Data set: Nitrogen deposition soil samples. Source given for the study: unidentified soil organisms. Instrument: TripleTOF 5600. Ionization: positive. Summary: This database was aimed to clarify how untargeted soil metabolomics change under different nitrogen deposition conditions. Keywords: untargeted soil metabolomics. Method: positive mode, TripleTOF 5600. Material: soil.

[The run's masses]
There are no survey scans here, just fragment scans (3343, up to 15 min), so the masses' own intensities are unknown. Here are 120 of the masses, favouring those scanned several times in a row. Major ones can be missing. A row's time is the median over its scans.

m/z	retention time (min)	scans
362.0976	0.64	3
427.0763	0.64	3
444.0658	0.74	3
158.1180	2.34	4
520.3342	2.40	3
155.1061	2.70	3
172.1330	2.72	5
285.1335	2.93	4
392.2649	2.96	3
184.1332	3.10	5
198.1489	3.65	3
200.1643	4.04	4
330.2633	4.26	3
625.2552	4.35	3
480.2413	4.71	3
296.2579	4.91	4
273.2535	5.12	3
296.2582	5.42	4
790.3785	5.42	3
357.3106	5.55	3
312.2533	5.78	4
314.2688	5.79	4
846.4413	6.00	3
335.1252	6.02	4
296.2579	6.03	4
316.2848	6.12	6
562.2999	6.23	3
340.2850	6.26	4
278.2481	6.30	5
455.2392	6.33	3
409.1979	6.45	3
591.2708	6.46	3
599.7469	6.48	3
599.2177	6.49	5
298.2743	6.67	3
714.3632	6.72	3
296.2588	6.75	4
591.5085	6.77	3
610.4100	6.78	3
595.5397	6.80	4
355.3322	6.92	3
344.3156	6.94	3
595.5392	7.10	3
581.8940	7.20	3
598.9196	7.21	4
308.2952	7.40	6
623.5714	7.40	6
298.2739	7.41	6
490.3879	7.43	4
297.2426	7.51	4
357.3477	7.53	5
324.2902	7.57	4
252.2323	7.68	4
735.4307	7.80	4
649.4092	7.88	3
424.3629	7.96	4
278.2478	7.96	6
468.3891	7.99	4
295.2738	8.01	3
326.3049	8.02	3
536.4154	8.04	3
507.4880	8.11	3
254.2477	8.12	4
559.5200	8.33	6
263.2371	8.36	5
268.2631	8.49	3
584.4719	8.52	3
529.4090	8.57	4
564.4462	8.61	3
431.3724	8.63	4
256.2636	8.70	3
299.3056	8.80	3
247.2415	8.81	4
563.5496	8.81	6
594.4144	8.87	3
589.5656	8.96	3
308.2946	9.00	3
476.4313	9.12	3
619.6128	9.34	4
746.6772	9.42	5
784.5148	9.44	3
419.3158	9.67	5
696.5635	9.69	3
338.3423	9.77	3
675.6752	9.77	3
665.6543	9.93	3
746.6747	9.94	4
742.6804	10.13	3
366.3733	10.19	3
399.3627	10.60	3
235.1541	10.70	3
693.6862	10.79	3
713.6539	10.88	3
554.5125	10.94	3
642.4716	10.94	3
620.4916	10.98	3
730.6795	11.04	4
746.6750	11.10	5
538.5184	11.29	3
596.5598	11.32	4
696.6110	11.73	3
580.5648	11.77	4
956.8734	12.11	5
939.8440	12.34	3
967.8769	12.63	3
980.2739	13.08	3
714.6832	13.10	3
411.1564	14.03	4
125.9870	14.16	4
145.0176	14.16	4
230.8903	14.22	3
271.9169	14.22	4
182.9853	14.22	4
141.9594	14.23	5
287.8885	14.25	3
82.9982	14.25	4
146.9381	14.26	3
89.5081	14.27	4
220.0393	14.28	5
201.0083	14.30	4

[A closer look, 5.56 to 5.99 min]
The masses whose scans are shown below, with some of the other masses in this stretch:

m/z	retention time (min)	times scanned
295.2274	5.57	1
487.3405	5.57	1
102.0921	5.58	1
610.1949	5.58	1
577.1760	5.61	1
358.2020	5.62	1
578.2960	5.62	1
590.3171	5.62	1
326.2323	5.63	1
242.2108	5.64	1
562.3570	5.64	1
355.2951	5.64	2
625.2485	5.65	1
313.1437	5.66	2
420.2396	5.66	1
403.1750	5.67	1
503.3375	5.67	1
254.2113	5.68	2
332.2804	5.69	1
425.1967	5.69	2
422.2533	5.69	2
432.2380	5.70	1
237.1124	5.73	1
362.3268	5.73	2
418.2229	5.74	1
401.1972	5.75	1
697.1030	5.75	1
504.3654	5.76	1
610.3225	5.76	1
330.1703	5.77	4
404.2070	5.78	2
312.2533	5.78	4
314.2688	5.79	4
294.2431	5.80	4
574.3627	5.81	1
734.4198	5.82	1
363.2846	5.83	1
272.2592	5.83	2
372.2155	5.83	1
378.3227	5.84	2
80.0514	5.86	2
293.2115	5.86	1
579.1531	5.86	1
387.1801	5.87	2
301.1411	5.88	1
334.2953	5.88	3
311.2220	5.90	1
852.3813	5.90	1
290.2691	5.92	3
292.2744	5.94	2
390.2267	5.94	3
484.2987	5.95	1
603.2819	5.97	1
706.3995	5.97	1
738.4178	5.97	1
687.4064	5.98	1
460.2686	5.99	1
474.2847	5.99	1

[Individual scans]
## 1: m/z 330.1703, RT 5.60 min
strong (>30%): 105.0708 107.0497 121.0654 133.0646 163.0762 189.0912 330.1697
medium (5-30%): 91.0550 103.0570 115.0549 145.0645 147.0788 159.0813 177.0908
[M+NH4]+ of C19H20O4. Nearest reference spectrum 2,2`-{Methylenebis[(4,1-phenylene)oxymethylene]}bis(oxirane), c1(OCC2CO2)ccc(Cc2ccc(OCC3CO3)cc2)cc1; the fit is partial, so an isomer is as likely.
Peak assignments: m/z 330.1697 C19H24NO4+ (precursor); m/z 189.0912 C12H13O2+ (loss of C7H11NO2); m/z 163.0762 C10H11O2+ (loss of C9H13NO2); m/z 159.0813 C11H11O+ (loss of C8H13NO3); m/z 145.0645 C10H9O+ (loss of C9H15NO3); m/z 133.0646 C9H9O+ (loss of C10H15NO3); m/z 121.0654 C8H9O+; m/z 115.0549 C9H7+; m/z 107.0497 C7H7O+; m/z 91.0550 C7H7+

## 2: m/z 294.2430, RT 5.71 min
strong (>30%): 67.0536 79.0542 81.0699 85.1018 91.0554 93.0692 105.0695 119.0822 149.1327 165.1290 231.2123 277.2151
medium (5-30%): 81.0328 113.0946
Ion formula C18H32NO2+; adduct and structure open. Confidence 0.98.
Peak assignments: m/z 277.2151 C18H29O2+ (loss of NH3); m/z 231.2123 C17H27+ (loss of CH5NO2); m/z 149.1327 C11H17+ (loss of C7H15NO2); m/z 105.0695 C8H9+ (loss of C10H23NO2); m/z 93.0692 C7H9+; m/z 91.0554 C7H7+; m/z 85.1018 C6H13+; m/z 81.0699 C6H9+; m/z 81.0328 C5H5O+; m/z 79.0542 C6H7+; m/z 67.0536 C5H7+

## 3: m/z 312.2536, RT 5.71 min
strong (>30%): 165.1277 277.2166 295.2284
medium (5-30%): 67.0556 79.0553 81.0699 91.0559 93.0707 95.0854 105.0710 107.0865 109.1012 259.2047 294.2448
Ion formula C18H34NO3+; adduct and structure open. Confidence 1.00.
Peak assignments: m/z 295.2284 C18H31O3+ (loss of NH3); m/z 294.2448 C18H32NO2+ (loss of H2O); m/z 277.2166 C18H29O2+ (loss of H2O + NH3); m/z 259.2047 C18H27O+ (loss of 2 H2O + NH3); m/z 165.1277 C11H17O+ (loss of C7H17NO2); m/z 109.1012 C8H13+; m/z 107.0865 C8H11+; m/z 105.0710 C8H9+; m/z 95.0854 C7H11+; m/z 93.0707 C7H9+; m/z 81.0699 C6H9+; m/z 79.0553 C6H7+

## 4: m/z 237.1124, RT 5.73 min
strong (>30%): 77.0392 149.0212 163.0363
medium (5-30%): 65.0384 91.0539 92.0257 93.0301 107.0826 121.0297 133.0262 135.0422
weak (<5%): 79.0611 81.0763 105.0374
Ion formula C13H17O4+; adduct and structure open. This scan alone may not settle the call. Some main peaks are unassigned, so the spectrum may be mixed.

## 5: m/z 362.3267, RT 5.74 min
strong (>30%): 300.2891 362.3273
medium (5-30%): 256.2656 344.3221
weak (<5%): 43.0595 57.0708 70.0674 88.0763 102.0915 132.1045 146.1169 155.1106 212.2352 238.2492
Tentative formulas, best first: C20H44NO4+ 0.47.

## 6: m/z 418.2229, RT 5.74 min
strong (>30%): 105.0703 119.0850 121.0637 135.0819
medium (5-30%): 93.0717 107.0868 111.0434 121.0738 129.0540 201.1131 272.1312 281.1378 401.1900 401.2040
Likely formula C23H28O6 ([M+NH4]+, ion C23H32NO6+). Confidence 0.86.
Chance of each structure for C23H28O6 [M+NH4]+: Cc1ccc(C2OCC3OC(c4ccc(C)c(C)c4)OC(C(O)CO)C3O2)cc1 (0.09); CCc1ccc(C2OC3COC(c4ccc(C)cc4)OC3C(C(O)CO)O2)cc1 (0.06); Cc1ccc(C2OC3COC(c4ccc(C)c(C)c4)OC3C(C(O)CO)O2)cc1 (0.04); CCc1ccc(C2OCC3OC(c4ccc(C)cc4)OC(C(O)CO)C3O2)cc1 (0.03); other (0.78)
Peak assignments: m/z 281.1378 C15H21O5+ (loss of C8H11NO); m/z 201.1131 C10H17O4+; m/z 129.0540 C6H9O3+; m/z 119.0850 C9H11+; m/z 111.0434 C6H7O2+; m/z 105.0703 C8H9+

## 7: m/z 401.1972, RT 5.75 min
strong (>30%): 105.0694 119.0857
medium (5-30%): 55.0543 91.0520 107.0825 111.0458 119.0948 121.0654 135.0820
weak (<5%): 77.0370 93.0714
Elutes with scan 6, and together they fit one molecule, C23H28O6, as [M+NH4]+ there and [M+H]+ here. [M+H]+ of C23H28O6; a weak lead is CCc1ccc(C2OC3COC(c4ccc(C)cc4)OC3C(C(O)CO)O2)cc1 or something close to it. Confidence 0.50.
Chance of each structure for C23H28O6 [M+H]+: CCc1ccc(C2OC3COC(c4ccc(C)cc4)OC3C(C(O)CO)O2)cc1 (0.18); CCc1ccc(C2OCC3OC(c4ccc(C)cc4)OC(C(O)CO)C3O2)cc1 (0.13); Cc1ccc(C2OCC3OC(c4ccc(C)c(C)c4)OC(C(O)CO)C3O2)cc1 (0.10); Cc1ccc(C2OC3COC(c4ccc(C)c(C)c4)OC3C(C(O)CO)O2)cc1 (0.06); other (0.53)
Peak assignments: m/z 121.0654 C8H9O+; m/z 119.0857 C9H11+; m/z 105.0694 C8H9+; m/z 55.0543 C4H7+

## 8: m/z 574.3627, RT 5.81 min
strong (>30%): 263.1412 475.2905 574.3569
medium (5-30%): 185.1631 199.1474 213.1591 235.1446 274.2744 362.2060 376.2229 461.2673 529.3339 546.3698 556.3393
Neutral losses: CO to 546.3698.

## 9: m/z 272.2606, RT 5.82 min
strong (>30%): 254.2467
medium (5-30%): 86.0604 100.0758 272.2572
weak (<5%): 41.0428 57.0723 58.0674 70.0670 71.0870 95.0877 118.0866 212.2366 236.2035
Likely formula C16H33NO2 ([M+H]+, ion C16H34NO2+). Confidence 0.79.
Chance of each structure for C16H33NO2 [M+H]+: CCCCCCCCCCCCN1CCOC(O)C1 (in silico) (0.11); other (0.89)
Peak assignments: m/z 272.2572 C16H34NO2+ (precursor); m/z 254.2467 C16H32NO+ (loss of H2O); m/z 100.0758 C5H10NO+ (loss of C11H24O); m/z 86.0604 C4H8NO+ (loss of C12H26O)

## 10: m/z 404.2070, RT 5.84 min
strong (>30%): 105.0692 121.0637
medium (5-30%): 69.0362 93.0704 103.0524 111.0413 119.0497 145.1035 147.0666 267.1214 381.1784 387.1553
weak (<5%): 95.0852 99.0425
Ion formula C22H30NO6+; adduct and structure open. This ion alone may not settle the call. Confidence 0.93.
Peak assignments: m/z 267.1214 C14H19O5+ (loss of C8H11NO); m/z 119.0497 C8H7O+; m/z 105.0692 C8H9+; m/z 95.0852 C7H11+; m/z 93.0704 C7H9+

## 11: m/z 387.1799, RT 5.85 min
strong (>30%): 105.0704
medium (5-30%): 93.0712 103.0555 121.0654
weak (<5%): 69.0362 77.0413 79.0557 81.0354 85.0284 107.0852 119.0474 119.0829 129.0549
Likely formula C22H26O6 ([M+H]+, ion C22H27O6+). Confidence 0.90.
Chance of each structure for C22H26O6 [M+H]+: Cc1ccc(C2OC3COC(c4ccc(C)cc4)OC3C(C(O)CO)O2)cc1 (0.51); Cc1ccc(C2OCC(C3OC(c4ccc(C)cc4)OC3C(O)CO)O2)cc1 (0.05); Cc1ccc(C2OCC(C(O)C(O)C3COC(c4ccc(C)cc4)O3)O2)cc1 (0.04); other (0.40)
Peak assignments: m/z 129.0549 C6H9O3+; m/z 121.0654 C8H9O+; m/z 105.0704 C8H9+

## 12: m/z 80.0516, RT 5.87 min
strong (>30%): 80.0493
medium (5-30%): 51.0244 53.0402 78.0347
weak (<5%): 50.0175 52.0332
Ion formula C5H6N+; adduct and structure open.

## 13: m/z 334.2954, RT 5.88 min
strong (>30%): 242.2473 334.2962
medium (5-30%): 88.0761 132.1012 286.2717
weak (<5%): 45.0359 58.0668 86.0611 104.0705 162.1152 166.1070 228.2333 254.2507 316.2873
Likely formula C18H39NO4 ([M+H]+, ion C18H40NO4+). Confidence 0.93. Class: Organonitrogen compounds.
Chance of each structure for C18H39NO4 [M+H]+: CCCCCCCCCCCC[N+]([O-])(CCO)CCOCCO (in silico) (0.12); 3-[2,3-dihydroxypropyl(dodecyl)amino]propane-1,2-diol, CCCCCCCCCCCCN(CC(O)CO)CC(O)CO (0.11); other (0.77)
Peak assignments: m/z 334.2962 C18H40NO4+ (precursor); m/z 242.2473 C15H32NO+ (loss of C3H8O3); m/z 228.2333 C14H30NO+ (loss of C4H10O3); m/z 166.1070 C6H16NO4+ (loss of C12H24); m/z 132.1012 C6H14NO2+; m/z 104.0705 C4H10NO2+; m/z 88.0761 C4H10NO+; m/z 86.0611 C4H8NO+

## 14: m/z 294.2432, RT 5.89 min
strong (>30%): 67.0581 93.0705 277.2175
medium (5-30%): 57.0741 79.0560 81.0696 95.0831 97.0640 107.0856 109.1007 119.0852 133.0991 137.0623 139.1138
Ion formula C18H32NO2+; adduct and structure open. Confidence 1.00.
Peak assignments: m/z 277.2175 C18H29O2+ (loss of NH3); m/z 119.0852 C9H11+ (loss of C9H21NO2); m/z 109.1007 C8H13+ (loss of C10H19NO2); m/z 107.0856 C8H11+ (loss of C10H21NO2); m/z 97.0640 C6H9O+ (loss of C12H23NO); m/z 93.0705 C7H9+; m/z 81.0696 C6H9+

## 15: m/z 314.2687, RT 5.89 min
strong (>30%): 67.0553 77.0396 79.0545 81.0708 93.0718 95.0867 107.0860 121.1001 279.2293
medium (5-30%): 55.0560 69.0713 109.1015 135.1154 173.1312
Ion formula C18H36NO3+; adduct and structure open. This scan alone may not settle the call.

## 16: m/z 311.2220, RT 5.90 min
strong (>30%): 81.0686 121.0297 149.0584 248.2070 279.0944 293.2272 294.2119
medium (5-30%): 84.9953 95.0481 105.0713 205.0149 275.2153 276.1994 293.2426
Best ion formula, uncertain: C18H31O4+. This ion alone may not settle the call. Some main peaks are unassigned, so the spectrum may be mixed.

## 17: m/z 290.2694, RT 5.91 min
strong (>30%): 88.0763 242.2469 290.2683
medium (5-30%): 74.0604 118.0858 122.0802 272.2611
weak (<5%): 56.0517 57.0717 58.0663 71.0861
Likely formula C16H35NO3 ([M+H]+, ion C16H36NO3+). Confidence 0.89. Class: Organonitrogen compounds.
Chance of each structure for C16H35NO3 [M+H]+: N,N-bis(2-hydroxyethyl)dodecan-1-amine oxide, CCCCCCCCCCCC[N+]([O-])(CCO)CCO (0.49); other (0.51)
Peak assignments: m/z 290.2683 C16H36NO3+ (precursor); m/z 242.2469 C15H32NO+ (loss of CH4O2); m/z 118.0858 C5H12NO2+ (loss of C11H24O); m/z 88.0763 C4H10NO+; m/z 74.0604 C3H8NO+

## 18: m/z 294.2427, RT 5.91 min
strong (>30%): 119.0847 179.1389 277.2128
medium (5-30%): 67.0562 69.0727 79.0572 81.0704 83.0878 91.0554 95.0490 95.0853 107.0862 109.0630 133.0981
Ion formula C18H32NO2+; adduct and structure open. This scan alone may not settle the call.

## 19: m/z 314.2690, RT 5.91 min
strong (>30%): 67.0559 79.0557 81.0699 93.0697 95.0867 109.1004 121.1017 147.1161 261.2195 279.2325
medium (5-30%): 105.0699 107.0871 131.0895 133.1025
Ion formula C18H36NO3+; adduct and structure open. Confidence 1.00.
Peak assignments: m/z 279.2325 C18H31O2+ (loss of H2O + NH3); m/z 147.1161 C11H15+; m/z 121.1017 C9H13+; m/z 109.1004 C8H13+; m/z 105.0699 C8H9+; m/z 95.0867 C7H11+; m/z 93.0697 C7H9+; m/z 81.0699 C6H9+

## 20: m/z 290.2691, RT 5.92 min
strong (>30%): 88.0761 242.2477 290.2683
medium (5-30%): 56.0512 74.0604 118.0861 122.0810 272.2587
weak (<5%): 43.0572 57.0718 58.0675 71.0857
Likely formula C16H35NO3 ([M+H]+, ion C16H36NO3+). Confidence 0.89. Class: Organonitrogen compounds.
Chance of each structure for C16H35NO3 [M+H]+: N,N-bis(2-hydroxyethyl)dodecan-1-amine oxide, CCCCCCCCCCCC[N+]([O-])(CCO)CCO (0.49); other (0.51)
Peak assignments: m/z 290.2683 C16H36NO3+ (precursor); m/z 272.2587 C16H34NO2+ (loss of H2O); m/z 242.2477 C15H32NO+ (loss of CH4O2); m/z 122.0810 C4H12NO3+ (loss of C12H24); m/z 118.0861 C5H12NO2+ (loss of C11H24O); m/z 88.0761 C4H10NO+; m/z 74.0604 C3H8NO+

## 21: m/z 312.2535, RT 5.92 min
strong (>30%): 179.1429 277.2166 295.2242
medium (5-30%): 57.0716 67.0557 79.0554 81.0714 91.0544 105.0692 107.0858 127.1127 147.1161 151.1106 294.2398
Likely formula C18H30O3 ([M+NH4]+, ion C18H34NO3+). Confidence 0.80.
Chance of each structure for C18H30O3 [M+NH4]+: 7-(5-heptylfuran-2-yl)heptanoic acid, CCCCCCCc1ccc(CCCCCCC(=O)O)o1 (0.14); other (0.86)
Peak assignments: m/z 277.2166 C18H29O2+ (loss of H2O + NH3); m/z 179.1429 C12H19O+ (loss of C6H15NO2); m/z 147.1161 C11H15+; m/z 127.1127 C8H15O+ (loss of C10H19NO2); m/z 107.0858 C8H11+; m/z 105.0692 C8H9+; m/z 91.0544 C7H7+; m/z 79.0554 C6H7+

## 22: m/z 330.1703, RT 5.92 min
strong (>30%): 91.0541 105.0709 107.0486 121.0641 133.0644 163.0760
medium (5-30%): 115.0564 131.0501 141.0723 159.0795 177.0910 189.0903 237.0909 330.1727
Tentative: 2,2`-{Methylenebis[(4,1-phenylene)oxymethylene]}bis(oxirane) (C19H20O4, [M+NH4]+), O1CC1COc1ccc(Cc2ccc(OCC3CO3)cc2)cc1, or a close isomer.
Peak assignments: m/z 330.1727 C19H24NO4+ (precursor); m/z 237.0909 C16H13O2+; m/z 189.0903 C12H13O2+ (loss of C7H11NO2); m/z 163.0760 C10H11O2+ (loss of C9H13NO2); m/z 159.0795 C11H11O+ (loss of C8H13NO3); m/z 133.0644 C9H9O+ (loss of C10H15NO3); m/z 121.0641 C8H9O+; m/z 107.0486 C7H7O+; m/z 91.0541 C7H7+

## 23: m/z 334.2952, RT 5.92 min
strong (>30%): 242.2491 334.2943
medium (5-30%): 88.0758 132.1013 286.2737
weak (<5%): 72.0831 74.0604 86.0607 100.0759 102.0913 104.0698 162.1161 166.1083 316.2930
Likely formula C18H39NO4 ([M+H]+, ion C18H40NO4+). Confidence 0.92. Class: Organonitrogen compounds.
Chance of each structure for C18H39NO4 [M+H]+: CCCCCCCCCCCC[N+]([O-])(CCO)CCOCCO (in silico) (0.12); 3-[2,3-dihydroxypropyl(dodecyl)amino]propane-1,2-diol, CCCCCCCCCCCCN(CC(O)CO)CC(O)CO (0.11); other (0.77)
Peak assignments: m/z 334.2943 C18H40NO4+ (precursor); m/z 286.2737 C17H36NO2+ (loss of CH4O2); m/z 242.2491 C15H32NO+ (loss of C3H8O3); m/z 166.1083 C6H16NO4+ (loss of C12H24); m/z 132.1013 C6H14NO2+; m/z 104.0698 C4H10NO2+; m/z 88.0758 C4H10NO+; m/z 86.0607 C4H8NO+

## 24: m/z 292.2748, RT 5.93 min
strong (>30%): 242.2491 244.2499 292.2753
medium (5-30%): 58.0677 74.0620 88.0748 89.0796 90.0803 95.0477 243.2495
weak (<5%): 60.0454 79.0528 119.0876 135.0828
Small ions: 88.0748 C4H10NO+, 60.0454 C2H6NO+.

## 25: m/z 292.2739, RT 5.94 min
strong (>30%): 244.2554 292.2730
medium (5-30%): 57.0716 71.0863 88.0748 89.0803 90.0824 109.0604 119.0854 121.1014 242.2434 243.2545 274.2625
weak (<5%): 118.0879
Small ions: 121.1014 C9H13+, 119.0854 C9H11+, 88.0748 C4H10NO+, 71.0863 C5H11+.

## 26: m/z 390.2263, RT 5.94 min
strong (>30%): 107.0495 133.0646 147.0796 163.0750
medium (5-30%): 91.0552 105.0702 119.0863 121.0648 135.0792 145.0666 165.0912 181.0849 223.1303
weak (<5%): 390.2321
Ion formula C22H32NO5+; adduct and structure open. Confidence 0.99.
Peak assignments: m/z 390.2321 C22H32NO5+ (precursor); m/z 181.0849 C10H13O3+; m/z 165.0912 C10H13O2+; m/z 163.0750 C10H11O2+; m/z 147.0796 C10H11O+; m/z 133.0646 C9H9O+; m/z 121.0648 C8H9O+; m/z 119.0863 C9H11+; m/z 107.0495 C7H7O+; m/z 105.0702 C8H9+; m/z 91.0552 C7H7+

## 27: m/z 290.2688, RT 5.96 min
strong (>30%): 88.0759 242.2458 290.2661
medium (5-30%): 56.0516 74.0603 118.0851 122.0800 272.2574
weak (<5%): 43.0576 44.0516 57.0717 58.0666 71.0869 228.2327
Small ions: 88.0759 C4H10NO+, 74.0603 C3H8NO+.

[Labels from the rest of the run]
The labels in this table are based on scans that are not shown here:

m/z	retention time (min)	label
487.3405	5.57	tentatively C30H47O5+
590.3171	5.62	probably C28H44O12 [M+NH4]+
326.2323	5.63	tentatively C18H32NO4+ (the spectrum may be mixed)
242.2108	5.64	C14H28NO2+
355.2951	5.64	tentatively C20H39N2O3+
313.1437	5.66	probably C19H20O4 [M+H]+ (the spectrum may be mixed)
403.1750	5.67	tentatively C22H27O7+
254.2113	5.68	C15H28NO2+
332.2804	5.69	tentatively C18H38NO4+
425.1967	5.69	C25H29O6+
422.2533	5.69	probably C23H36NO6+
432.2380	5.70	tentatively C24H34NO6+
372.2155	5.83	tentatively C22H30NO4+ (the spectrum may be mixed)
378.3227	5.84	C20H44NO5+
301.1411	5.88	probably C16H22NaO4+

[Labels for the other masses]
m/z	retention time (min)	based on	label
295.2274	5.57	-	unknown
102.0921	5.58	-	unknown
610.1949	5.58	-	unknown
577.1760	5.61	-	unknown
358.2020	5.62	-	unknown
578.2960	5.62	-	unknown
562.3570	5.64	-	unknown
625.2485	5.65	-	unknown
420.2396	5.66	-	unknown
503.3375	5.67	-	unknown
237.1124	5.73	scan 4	probably C13H17O4+ (the spectrum may be mixed)
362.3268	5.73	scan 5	unknown
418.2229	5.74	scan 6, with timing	probably [M+NH4]+ of the molecule that gives 401.1972 (C23H28O6)
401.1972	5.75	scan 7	tentatively CCc1ccc(C2OC3COC(c4ccc(C)cc4)OC3C(C(O)CO)O2)cc1 or an isomer, C23H28O6 [M+H]+
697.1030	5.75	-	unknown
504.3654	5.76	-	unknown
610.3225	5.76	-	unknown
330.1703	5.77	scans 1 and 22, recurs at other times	tentatively 2,2`-{Methylenebis[(4,1-phenylene)oxymethylene]}bis(oxirane) or an isomer, C19H20O4 [M+NH4]+, usually a lab contaminant (perhaps background, or a peak's tail)
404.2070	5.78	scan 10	probably C22H30NO6+
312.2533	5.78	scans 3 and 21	probably C18H30O3 [M+NH4]+
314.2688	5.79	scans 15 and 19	probably C18H36NO3+
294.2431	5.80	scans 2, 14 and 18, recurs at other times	C18H32NO2+ (perhaps background, or a peak's tail)
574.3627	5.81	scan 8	unknown
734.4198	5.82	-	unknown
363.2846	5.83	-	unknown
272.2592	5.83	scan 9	probably C16H33NO2 [M+H]+
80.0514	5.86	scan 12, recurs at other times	probably C5H6N+ (perhaps background, or a peak's tail)
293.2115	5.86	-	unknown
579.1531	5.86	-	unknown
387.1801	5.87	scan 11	probably C22H26O6 [M+H]+
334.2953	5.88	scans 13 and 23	probably C18H39NO4 [M+H]+
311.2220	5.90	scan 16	tentatively C18H31O4+ (the spectrum may be mixed)
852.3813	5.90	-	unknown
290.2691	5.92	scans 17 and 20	probably C16H35NO3 [M+H]+
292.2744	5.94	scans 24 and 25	unknown
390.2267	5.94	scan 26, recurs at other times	C22H32NO5+ (perhaps background, or a peak's tail)
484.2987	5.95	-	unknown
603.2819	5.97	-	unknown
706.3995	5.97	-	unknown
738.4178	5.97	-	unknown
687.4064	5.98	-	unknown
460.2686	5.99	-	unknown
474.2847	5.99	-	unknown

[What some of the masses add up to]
- At 5.75 min, 2 masses probably come from one molecule, tentatively CCc1ccc(C2OC3COC(c4ccc(C)cc4)OC3C(C(O)CO)O2)cc1 or an isomer (C23H28O6): 401.1972 [M+H]+ and 418.2229 [M+NH4]+.